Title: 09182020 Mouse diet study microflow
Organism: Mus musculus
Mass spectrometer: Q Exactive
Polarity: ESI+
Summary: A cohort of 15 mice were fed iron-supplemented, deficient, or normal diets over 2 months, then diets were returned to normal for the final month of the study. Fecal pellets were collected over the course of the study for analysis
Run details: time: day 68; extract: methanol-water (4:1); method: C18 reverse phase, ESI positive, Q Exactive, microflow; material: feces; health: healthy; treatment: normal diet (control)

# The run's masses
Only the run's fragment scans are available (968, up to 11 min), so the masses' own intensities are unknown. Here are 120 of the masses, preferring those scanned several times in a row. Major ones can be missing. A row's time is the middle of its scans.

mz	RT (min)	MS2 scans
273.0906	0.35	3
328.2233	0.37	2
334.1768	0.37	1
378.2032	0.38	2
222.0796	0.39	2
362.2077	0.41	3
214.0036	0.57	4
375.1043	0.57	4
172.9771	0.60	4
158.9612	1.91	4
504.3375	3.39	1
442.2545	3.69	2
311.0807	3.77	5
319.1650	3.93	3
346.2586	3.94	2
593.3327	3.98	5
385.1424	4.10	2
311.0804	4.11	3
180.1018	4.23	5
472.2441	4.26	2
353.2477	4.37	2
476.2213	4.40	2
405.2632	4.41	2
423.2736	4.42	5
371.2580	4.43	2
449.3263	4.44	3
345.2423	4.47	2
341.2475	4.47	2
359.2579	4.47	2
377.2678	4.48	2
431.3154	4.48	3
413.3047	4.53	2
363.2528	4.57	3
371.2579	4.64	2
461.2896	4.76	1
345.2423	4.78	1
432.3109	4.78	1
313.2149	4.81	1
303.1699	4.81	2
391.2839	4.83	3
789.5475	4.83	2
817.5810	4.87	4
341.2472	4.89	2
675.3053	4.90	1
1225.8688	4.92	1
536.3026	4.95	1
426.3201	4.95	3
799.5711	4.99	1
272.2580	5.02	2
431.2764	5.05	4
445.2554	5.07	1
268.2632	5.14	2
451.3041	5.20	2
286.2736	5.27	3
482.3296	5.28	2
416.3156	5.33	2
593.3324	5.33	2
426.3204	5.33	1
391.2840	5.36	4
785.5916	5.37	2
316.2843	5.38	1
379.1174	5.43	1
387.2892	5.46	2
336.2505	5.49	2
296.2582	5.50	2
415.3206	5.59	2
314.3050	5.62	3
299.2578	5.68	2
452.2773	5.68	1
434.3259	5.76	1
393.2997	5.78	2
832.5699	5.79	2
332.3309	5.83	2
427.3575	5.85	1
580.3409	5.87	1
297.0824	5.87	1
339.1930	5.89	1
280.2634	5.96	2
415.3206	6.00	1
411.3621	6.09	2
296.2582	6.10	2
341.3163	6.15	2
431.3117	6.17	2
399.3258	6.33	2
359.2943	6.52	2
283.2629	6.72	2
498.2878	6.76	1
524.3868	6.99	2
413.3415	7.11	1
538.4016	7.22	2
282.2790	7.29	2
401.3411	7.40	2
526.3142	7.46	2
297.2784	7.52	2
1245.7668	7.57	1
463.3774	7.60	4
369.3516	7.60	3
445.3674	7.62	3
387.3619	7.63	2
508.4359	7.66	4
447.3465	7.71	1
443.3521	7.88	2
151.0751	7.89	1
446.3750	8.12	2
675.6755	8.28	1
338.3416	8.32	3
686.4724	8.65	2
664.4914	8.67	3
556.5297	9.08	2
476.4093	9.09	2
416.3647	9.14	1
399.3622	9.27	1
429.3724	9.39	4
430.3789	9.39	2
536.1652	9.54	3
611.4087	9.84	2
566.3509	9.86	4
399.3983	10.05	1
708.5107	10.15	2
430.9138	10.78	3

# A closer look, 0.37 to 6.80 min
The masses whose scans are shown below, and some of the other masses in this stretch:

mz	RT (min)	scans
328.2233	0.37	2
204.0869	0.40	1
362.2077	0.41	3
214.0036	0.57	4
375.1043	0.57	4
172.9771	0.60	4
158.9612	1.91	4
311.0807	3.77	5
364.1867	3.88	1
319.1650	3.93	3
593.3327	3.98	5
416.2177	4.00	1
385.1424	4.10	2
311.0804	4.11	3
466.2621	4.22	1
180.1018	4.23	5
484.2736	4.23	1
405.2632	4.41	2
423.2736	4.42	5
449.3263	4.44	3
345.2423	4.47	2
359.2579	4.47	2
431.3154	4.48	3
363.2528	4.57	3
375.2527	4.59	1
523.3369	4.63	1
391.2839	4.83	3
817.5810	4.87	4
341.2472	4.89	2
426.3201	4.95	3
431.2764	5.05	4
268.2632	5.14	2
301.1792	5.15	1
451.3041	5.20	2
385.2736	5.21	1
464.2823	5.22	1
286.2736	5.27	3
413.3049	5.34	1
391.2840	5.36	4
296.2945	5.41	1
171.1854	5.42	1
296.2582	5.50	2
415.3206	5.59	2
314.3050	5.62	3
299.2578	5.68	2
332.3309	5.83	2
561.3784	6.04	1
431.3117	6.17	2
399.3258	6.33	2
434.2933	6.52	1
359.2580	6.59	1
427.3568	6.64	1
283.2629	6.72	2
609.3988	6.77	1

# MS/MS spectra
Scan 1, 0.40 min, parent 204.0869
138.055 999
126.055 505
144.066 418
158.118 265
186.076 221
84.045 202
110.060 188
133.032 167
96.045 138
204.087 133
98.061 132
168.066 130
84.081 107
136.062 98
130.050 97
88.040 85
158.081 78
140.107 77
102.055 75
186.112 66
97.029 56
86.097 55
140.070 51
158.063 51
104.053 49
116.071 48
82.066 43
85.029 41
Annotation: Composition C8H14NO5+; not identified further.
Peaks:
  82.066 C5H8N+
  84.045 C4H6NO+
  84.081 C5H10N+
  85.029 C4H5O2+
  86.097 C5H12N+
  88.040 C3H6NO2+
  96.045 C5H6NO+
  97.029 C5H5O2+
  98.061 C5H8NO+
  102.055 C4H8NO2+
  110.060 C6H8NO+
  116.071 C5H10NO2+
  126.055 C6H8NO2+
  130.050 C5H8NO3+
  138.055 C7H8NO2+
  140.070 C7H10NO2+
  144.066 C6H10NO3+
  158.081 C7H12NO3+
  168.066 C8H10NO3+
  186.076 C8H12NO4+
  204.087 C8H14NO5+ precursor

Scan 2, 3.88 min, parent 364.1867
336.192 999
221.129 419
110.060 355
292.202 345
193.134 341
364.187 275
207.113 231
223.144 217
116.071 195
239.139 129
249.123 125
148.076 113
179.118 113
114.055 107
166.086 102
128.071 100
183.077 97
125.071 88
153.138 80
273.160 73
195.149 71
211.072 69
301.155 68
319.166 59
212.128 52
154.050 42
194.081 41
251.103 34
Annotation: Composition C18H26N3O5+; not identified further.
Peaks:
  110.060 C6H8NO+
  114.055 C5H8NO2+
  116.071 C5H10NO2+
  125.071 C6H9N2O+
  128.071 C6H10NO2+
  148.076 C9H10NO+
  153.138 C9H17N2+
  154.050 C7H8NO3+
  166.086 C9H12NO2+
  179.118 C10H15N2O+
  183.077 C8H11N2O3+
  193.134 C11H17N2O+
  194.081 C10H12NO3+
  195.149 C11H19N2O+
  207.113 C11H15N2O2+
  211.072 C9H11N2O4+
  212.128 C11H18NO3+
  221.129 C12H17N2O2+
  223.144 C12H19N2O2+
  239.139 C12H19N2O3+
  249.123 C13H17N2O3+
  273.160 C16H21N2O2+
  292.202 C16H26N3O2+
  301.155 C17H21N2O3+
  319.166 C17H23N2O4+
  336.192 C17H26N3O4+
  364.187 C18H26N3O5+ precursor

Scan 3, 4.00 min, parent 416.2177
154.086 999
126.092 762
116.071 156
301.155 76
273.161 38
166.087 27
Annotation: Ion C22H30N3O5+, likely [M+H]+ of C22H29N3O5; structure open.
Peaks:
  116.071 C5H10NO2+
  126.092 C7H12NO+
  154.086 C8H12NO2+
  301.155 C17H21N2O3+

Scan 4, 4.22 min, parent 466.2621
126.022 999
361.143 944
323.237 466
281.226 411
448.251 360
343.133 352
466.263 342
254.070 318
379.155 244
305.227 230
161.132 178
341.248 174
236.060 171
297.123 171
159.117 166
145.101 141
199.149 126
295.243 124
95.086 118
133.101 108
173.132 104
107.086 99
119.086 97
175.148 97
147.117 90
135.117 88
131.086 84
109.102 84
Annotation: Composition C25H40NO5S+; not identified further. Likely class: Steroids and steroid derivatives.
Peaks:
  95.086 C7H11+
  107.086 C8H11+
  109.102 C8H13+
  119.086 C9H11+
  126.022 C2H8NO3S+
  131.086 C10H11+
  133.101 C10H13+
  135.117 C10H15+
  145.101 C11H13+
  147.117 C11H15+
  159.117 C12H15+
  161.132 C12H17+
  173.132 C13H17+
  175.148 C13H19+
  199.149 C15H19+
  236.060 C8H14NO5S+
  281.226 C21H29+
  295.243 C22H31+
  305.227 C23H29+
  323.237 C23H31O+
  341.248 C23H33O2+
  448.251 C25H38NO4S+
  466.263 C25H40NO5S+ precursor

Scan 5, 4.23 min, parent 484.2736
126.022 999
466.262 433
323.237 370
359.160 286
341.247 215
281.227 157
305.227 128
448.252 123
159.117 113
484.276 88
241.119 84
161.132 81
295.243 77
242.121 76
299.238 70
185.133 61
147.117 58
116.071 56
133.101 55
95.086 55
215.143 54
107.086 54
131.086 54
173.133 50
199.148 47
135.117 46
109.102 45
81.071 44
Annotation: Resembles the [M+H-H2O]+ spectrum of taurohyocholic acid (CC(CCC(=O)NCCS(=O)(=O)O)C1CCC2C3C(O)C(O)C4CC(O)CCC4(C)C3CCC12C, m/z 498.2884); the precursor differs by -CH2. That gives C25H42NO6S+. The scaffold is a hypothesis.
Peaks:
  81.071 C6H9+
  95.086 C7H11+
  107.086 C8H11+
  109.102 C8H13+
  126.022 C2H8NO3S+
  131.086 C10H11+
  133.101 C10H13+
  135.117 C10H15+
  147.117 C11H15+
  159.117 C12H15+
  161.132 C12H17+
  173.133 C13H17+
  185.133 C14H17+
  199.148 C15H19+
  215.143 C15H19O+
  305.227 C23H29+
  323.237 C23H31O+
  341.247 C23H33O2+
  448.252 C25H38NO4S+
  466.262 C25H40NO5S+
  484.276 C25H42NO6S+ precursor

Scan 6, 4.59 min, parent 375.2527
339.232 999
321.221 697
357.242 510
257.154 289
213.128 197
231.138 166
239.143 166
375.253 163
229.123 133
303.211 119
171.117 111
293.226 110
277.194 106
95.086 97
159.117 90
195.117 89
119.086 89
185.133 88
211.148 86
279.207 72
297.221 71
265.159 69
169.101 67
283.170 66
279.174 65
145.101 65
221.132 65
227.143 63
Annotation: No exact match. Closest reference: 3a-7,12-diketo-cholanic-acid, CC(CCC(=O)O)C1CCC2C3C(=O)CC4CC(O)CCC4(C)C3CC(=O)C12C ([M+H]+ 405.2636), shifted by -30.0106 (-CH2O). Likely C23H34O4, observed as [M+H]+. Treat the relationship as a lead only.
Peaks:
  95.086 C7H11+
  119.086 C9H11+
  145.101 C11H13+
  159.117 C12H15+
  169.101 C13H13+
  171.117 C13H15+
  185.133 C14H17+
  195.117 C15H15+
  211.148 C16H19+
  213.128 C15H17O+
  227.143 C16H19O+
  229.123 C15H17O2+
  257.154 C17H21O2+
  279.174 C20H23O+
  293.226 C22H29+
  303.211 C23H27+
  321.221 C23H29O+
  339.232 C23H31O2+
  357.242 C23H33O3+
  375.253 C23H35O4+ precursor

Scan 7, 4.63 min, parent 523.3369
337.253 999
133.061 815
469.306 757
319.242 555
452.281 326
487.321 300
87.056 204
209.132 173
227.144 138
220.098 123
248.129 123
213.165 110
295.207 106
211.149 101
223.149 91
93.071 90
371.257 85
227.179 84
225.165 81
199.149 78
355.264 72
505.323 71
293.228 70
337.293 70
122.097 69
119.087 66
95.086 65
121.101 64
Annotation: Level 2: Asn-CA | C28H46N2O7 | [M+H]+ | CC(CCC(=O)NC(CC(N)=O)C(=O)O)C1CCC2C3C(O)CC4CC(O)CCC4(C)C3CC(O)C12C.
Peaks:
  87.056 C3H7N2O+
  93.071 C7H9+
  95.086 C7H11+
  119.087 C9H11+
  121.101 C9H13+
  133.061 C4H9N2O3+
  199.149 C15H19+
  209.132 C16H17+
  211.149 C16H19+
  213.165 C16H21+
  223.149 C17H19+
  225.165 C17H21+
  227.144 C16H19O+
  227.179 C17H23+
  355.264 C24H35O2+
  452.281 C28H38NO4+
  469.306 C28H41N2O4+

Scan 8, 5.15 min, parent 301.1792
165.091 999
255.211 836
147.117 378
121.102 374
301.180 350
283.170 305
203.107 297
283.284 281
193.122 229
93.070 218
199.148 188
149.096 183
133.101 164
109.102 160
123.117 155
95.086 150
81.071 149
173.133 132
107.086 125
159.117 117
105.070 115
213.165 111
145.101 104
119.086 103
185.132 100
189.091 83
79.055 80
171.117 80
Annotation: Composition C19H25O3+; not identified further.
Peaks:
  79.055 C6H7+
  81.071 C6H9+
  93.070 C7H9+
  95.086 C7H11+
  105.070 C8H9+
  107.086 C8H11+
  109.102 C8H13+
  119.086 C9H11+
  121.102 C9H13+
  123.117 C9H15+
  133.101 C10H13+
  145.101 C11H13+
  147.117 C11H15+
  149.096 C10H13O+
  159.117 C12H15+
  165.091 C10H13O2+
  171.117 C13H15+
  173.133 C13H17+
  185.132 C14H17+
  189.091 C12H13O2+
  193.122 C12H17O2+
  199.148 C15H19+
  203.107 C13H15O2+
  213.165 C16H21+
  283.170 C19H23O2+
  301.180 C19H25O3+ precursor

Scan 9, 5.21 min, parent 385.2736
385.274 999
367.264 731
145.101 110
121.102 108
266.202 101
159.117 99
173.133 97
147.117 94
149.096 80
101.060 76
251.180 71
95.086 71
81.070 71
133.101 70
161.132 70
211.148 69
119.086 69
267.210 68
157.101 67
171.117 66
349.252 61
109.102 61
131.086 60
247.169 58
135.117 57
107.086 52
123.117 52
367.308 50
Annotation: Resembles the [M+H-H2O]+ spectrum of a known compound (CC(C=CC(=O)O)C1CCC2C3C(O)CC4CC(O)CCC4(C)C3CCC12C, m/z 373.2737); the precursor differs by +C. That gives C25H37O3+. The link is tentative.
Peaks:
  95.086 C7H11+
  107.086 C8H11+
  109.102 C8H13+
  119.086 C9H11+
  121.102 C9H13+
  131.086 C10H11+
  133.101 C10H13+
  135.117 C10H15+
  145.101 C11H13+
  147.117 C11H15+
  157.101 C12H13+
  159.117 C12H15+
  161.132 C12H17+
  171.117 C13H15+
  173.133 C13H17+
  211.148 C16H19+
  247.169 C16H23O2+
  251.180 C19H23+
  367.264 C25H35O2+
  385.274 C25H37O3+ precursor

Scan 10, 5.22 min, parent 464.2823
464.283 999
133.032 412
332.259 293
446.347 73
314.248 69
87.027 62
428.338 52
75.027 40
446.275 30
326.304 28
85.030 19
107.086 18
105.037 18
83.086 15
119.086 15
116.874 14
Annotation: Ion formula probably C26H42NO4S+.
Peaks:
  75.027 C3H7S+
  87.027 C4H7S+
  105.037 C4H9OS+
  107.086 C8H11+
  133.032 C5H9O2S+
  314.248 C21H32NO+
  332.259 C21H34NO2+
  464.283 C26H42NO4S+ precursor

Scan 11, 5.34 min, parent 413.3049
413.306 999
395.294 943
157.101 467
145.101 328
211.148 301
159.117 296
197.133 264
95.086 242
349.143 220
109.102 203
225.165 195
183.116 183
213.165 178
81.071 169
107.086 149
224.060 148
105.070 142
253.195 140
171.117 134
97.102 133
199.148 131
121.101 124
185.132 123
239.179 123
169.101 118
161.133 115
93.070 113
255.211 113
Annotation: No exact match. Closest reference: trihydroxycholestanoic acid, CC(CCCC(C)C1CCC2C3C(O)CC4CC(O)CCC4(C)C3CC(O)C12C)C(=O)O ([M+H-2H2O]+ 415.3207), shifted by -2.0157 (-H2). That gives C27H41O3+. The formula is firmer than the structure.
Peaks:
  93.070 C7H9+
  95.086 C7H11+
  105.070 C8H9+
  107.086 C8H11+
  109.102 C8H13+
  121.101 C9H13+
  145.101 C11H13+
  157.101 C12H13+
  159.117 C12H15+
  161.133 C12H17+
  169.101 C13H13+
  171.117 C13H15+
  183.116 C14H15+
  185.132 C14H17+
  197.133 C15H17+
  199.148 C15H19+
  211.148 C16H19+
  213.165 C16H21+
  225.165 C17H21+
  239.179 C18H23+
  253.195 C19H25+
  255.211 C19H27+
  395.294 C27H39O2+
  413.306 C27H41O3+ precursor

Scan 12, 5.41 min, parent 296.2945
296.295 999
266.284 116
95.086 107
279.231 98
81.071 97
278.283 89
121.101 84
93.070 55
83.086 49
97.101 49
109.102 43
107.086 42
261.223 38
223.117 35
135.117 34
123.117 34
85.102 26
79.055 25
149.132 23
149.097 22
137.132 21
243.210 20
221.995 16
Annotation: Composition C19H38NO+; not identified further.
Peaks:
  79.055 C6H7+
  81.071 C6H9+
  83.086 C6H11+
  85.102 C6H13+
  93.070 C7H9+
  95.086 C7H11+
  97.101 C7H13+
  107.086 C8H11+
  109.102 C8H13+
  121.101 C9H13+
  123.117 C9H15+
  135.117 C10H15+
  137.132 C10H17+
  149.132 C11H17+
  266.284 C18H36N+
  296.295 C19H38NO+ precursor

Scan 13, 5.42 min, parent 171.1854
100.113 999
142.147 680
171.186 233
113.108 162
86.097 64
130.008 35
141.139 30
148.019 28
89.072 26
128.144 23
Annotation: Ion C10H23N2+, likely [M+H]+ of C10H22N2; structure open.
Ranked candidates for C10H22N2 [M+H]+:
  N,N,N',N'-tetraethylethene-1,2-diamine, CCN(C=CN(CC)CC)CC: 13%
  something else: 87%
Peaks:
  86.097 C5H12N+
  100.113 C6H14N+
  113.108 C6H13N2+
  171.186 C10H23N2+ precursor

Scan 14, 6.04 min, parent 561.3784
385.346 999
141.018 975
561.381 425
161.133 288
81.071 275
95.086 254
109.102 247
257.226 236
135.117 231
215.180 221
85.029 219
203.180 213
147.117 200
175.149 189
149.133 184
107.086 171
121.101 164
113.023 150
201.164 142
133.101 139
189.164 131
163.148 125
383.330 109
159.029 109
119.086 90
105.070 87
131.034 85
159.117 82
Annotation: Ion formula probably C33H53O7+.
Peaks:
  81.071 C6H9+
  85.029 C4H5O2+
  95.086 C7H11+
  105.070 C8H9+
  107.086 C8H11+
  109.102 C8H13+
  113.023 C5H5O3+
  119.086 C9H11+
  121.101 C9H13+
  131.034 C5H7O4+
  133.101 C10H13+
  135.117 C10H15+
  141.018 C6H5O4+
  147.117 C11H15+
  149.133 C11H17+
  159.029 C6H7O5+
  159.117 C12H15+
  161.133 C12H17+
  163.148 C12H19+
  175.149 C13H19+
  189.164 C14H21+
  201.164 C15H21+
  203.180 C15H23+
  215.180 C16H23+
  257.226 C19H29+
  383.330 C27H43O+
  385.346 C27H45O+
  561.381 C33H53O7+ precursor

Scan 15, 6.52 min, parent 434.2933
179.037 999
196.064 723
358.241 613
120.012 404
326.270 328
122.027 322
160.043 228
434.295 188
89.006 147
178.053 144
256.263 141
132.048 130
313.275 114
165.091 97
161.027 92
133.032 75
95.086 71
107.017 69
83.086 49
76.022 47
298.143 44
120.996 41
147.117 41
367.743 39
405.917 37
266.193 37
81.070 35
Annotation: Ion C22H44NO5S+, likely [M+H]+ of C22H43NO5S; structure open. Likely class: Carboxylic acids and derivatives.
Ranked candidates for C22H43NO5S [M+H]+:
  CCCCCCCCCCCCCCCC(=O)NC(CSCC(O)CO)C(=O)O: 50%
  CCCCCCCCCCCCCCCC(=O)NC(CSC(CO)CO)C(=O)O: 9%
  something else: 41%
Peaks:
  76.022 C2H6NS+
  83.086 C6H11+
  89.006 C3H5OS+
  95.086 C7H11+
  107.017 C3H7O2S+
  120.012 C3H6NO2S+
  120.996 C3H5O3S+
  122.027 C3H8NO2S+
  132.048 C5H10NOS+
  133.032 C5H9O2S+
  147.117 C11H15+
  160.043 C6H10NO2S+
  161.027 C6H9O3S+
  165.091 C10H13O2+
  178.053 C6H12NO3S+
  179.037 C6H11O4S+
  196.064 C6H14NO4S+
  256.263 C16H34NO+
  313.275 C19H37O3+
  326.270 C19H36NO3+
  358.241 C19H36NO3S+
  434.295 C22H44NO5S+ precursor

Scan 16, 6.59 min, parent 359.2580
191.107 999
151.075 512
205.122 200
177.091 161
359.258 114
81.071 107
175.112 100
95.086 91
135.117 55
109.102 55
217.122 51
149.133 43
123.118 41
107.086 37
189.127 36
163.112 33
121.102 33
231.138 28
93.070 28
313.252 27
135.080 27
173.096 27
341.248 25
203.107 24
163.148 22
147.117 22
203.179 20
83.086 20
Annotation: Composition C23H35O3+; not identified further.
Peaks:
  81.071 C6H9+
  95.086 C7H11+
  109.102 C8H13+
  123.118 C9H15+
  135.117 C10H15+
  149.133 C11H17+
  151.075 C9H11O2+
  175.112 C12H15O+
  177.091 C11H13O2+
  191.107 C12H15O2+
  205.122 C13H17O2+
  217.122 C14H17O2+
  359.258 C23H35O3+ precursor

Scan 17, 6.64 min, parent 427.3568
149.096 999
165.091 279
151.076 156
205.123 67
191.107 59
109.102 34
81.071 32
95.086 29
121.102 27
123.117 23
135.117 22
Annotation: Composition C29H47O2+; not identified further. Likely class: Prenol lipids.
Peaks:
  149.096 C10H13O+
  151.076 C9H11O2+
  165.091 C10H13O2+
  191.107 C12H15O2+
  205.123 C13H17O2+

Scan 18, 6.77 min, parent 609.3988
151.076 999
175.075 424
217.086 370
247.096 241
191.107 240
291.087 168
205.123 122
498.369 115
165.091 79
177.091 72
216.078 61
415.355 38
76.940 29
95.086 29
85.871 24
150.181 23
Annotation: Ion C34H57O9+, likely [M+H]+ of C34H56O9; structure open. Likely class: Prenol lipids.
Peaks:
  151.076 C9H11O2+
  165.091 C10H13O2+
  175.075 C11H11O2+
  177.091 C11H13O2+
  191.107 C12H15O2+
  205.123 C13H17O2+
  217.086 C13H13O3+
  291.087 C15H15O6+
  498.369 C32H50O4+•

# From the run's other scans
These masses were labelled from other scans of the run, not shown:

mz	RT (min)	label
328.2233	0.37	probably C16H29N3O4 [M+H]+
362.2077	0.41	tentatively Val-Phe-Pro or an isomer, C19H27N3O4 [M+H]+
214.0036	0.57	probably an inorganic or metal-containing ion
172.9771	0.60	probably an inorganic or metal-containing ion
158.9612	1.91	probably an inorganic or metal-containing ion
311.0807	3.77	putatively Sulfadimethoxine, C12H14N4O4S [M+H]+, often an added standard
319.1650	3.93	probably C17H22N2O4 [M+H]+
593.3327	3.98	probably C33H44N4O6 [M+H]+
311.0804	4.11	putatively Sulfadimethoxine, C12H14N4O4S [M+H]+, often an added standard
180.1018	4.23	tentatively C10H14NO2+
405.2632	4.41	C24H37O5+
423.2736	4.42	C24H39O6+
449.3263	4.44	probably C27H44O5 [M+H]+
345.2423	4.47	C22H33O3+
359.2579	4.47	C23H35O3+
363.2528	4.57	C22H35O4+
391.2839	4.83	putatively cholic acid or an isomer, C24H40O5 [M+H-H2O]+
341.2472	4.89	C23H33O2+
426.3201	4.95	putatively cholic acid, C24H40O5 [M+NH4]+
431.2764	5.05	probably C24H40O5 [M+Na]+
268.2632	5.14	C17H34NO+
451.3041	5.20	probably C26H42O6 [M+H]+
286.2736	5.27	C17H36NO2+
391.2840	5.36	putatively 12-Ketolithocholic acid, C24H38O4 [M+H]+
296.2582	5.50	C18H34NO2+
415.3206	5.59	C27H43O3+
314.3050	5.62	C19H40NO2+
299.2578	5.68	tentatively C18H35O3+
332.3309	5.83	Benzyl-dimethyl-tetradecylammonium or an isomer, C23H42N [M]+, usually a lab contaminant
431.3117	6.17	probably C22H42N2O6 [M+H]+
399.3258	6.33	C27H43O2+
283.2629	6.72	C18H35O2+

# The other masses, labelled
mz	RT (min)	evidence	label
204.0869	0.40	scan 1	C8H14NO5+
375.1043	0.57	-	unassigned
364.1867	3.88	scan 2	C18H26N3O5+
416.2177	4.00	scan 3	probably C22H29N3O5 [M+H]+
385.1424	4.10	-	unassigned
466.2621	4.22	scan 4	C25H40NO5S+
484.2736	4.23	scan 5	C25H42NO6S+
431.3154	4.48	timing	probably [M+H-H2O]+ of the molecule that gives 449.3263 (C27H44O5)
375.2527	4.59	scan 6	probably C23H34O4 [M+H]+
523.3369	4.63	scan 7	putatively Asn-CA, C28H46N2O7 [M+H]+
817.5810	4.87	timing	probably [2M+H]+ of the molecule that gives 391.2839 (putatively cholic acid or an isomer)
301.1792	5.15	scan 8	C19H25O3+
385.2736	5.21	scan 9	C25H37O3+
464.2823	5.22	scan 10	tentatively C26H42NO4S+
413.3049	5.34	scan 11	C27H41O3+
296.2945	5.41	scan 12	C19H38NO+
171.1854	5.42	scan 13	probably C10H22N2 [M+H]+
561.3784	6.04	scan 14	tentatively C33H53O7+
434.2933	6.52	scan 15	probably C22H43NO5S [M+H]+
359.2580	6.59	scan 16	C23H35O3+
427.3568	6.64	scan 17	C29H47O2+
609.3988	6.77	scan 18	probably C34H56O9 [M+H]+

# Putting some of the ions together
- At 4.44 min, 2 masses probably come from one molecule, C27H44O5: 449.3263 [M+H]+ and 431.3154 [M+H-H2O]+.
- At 4.83 min, 2 masses probably come from one molecule, putatively cholic acid or an isomer (C24H40O5): 391.2839 [M+H-H2O]+ and 817.5810 [2M+H]+.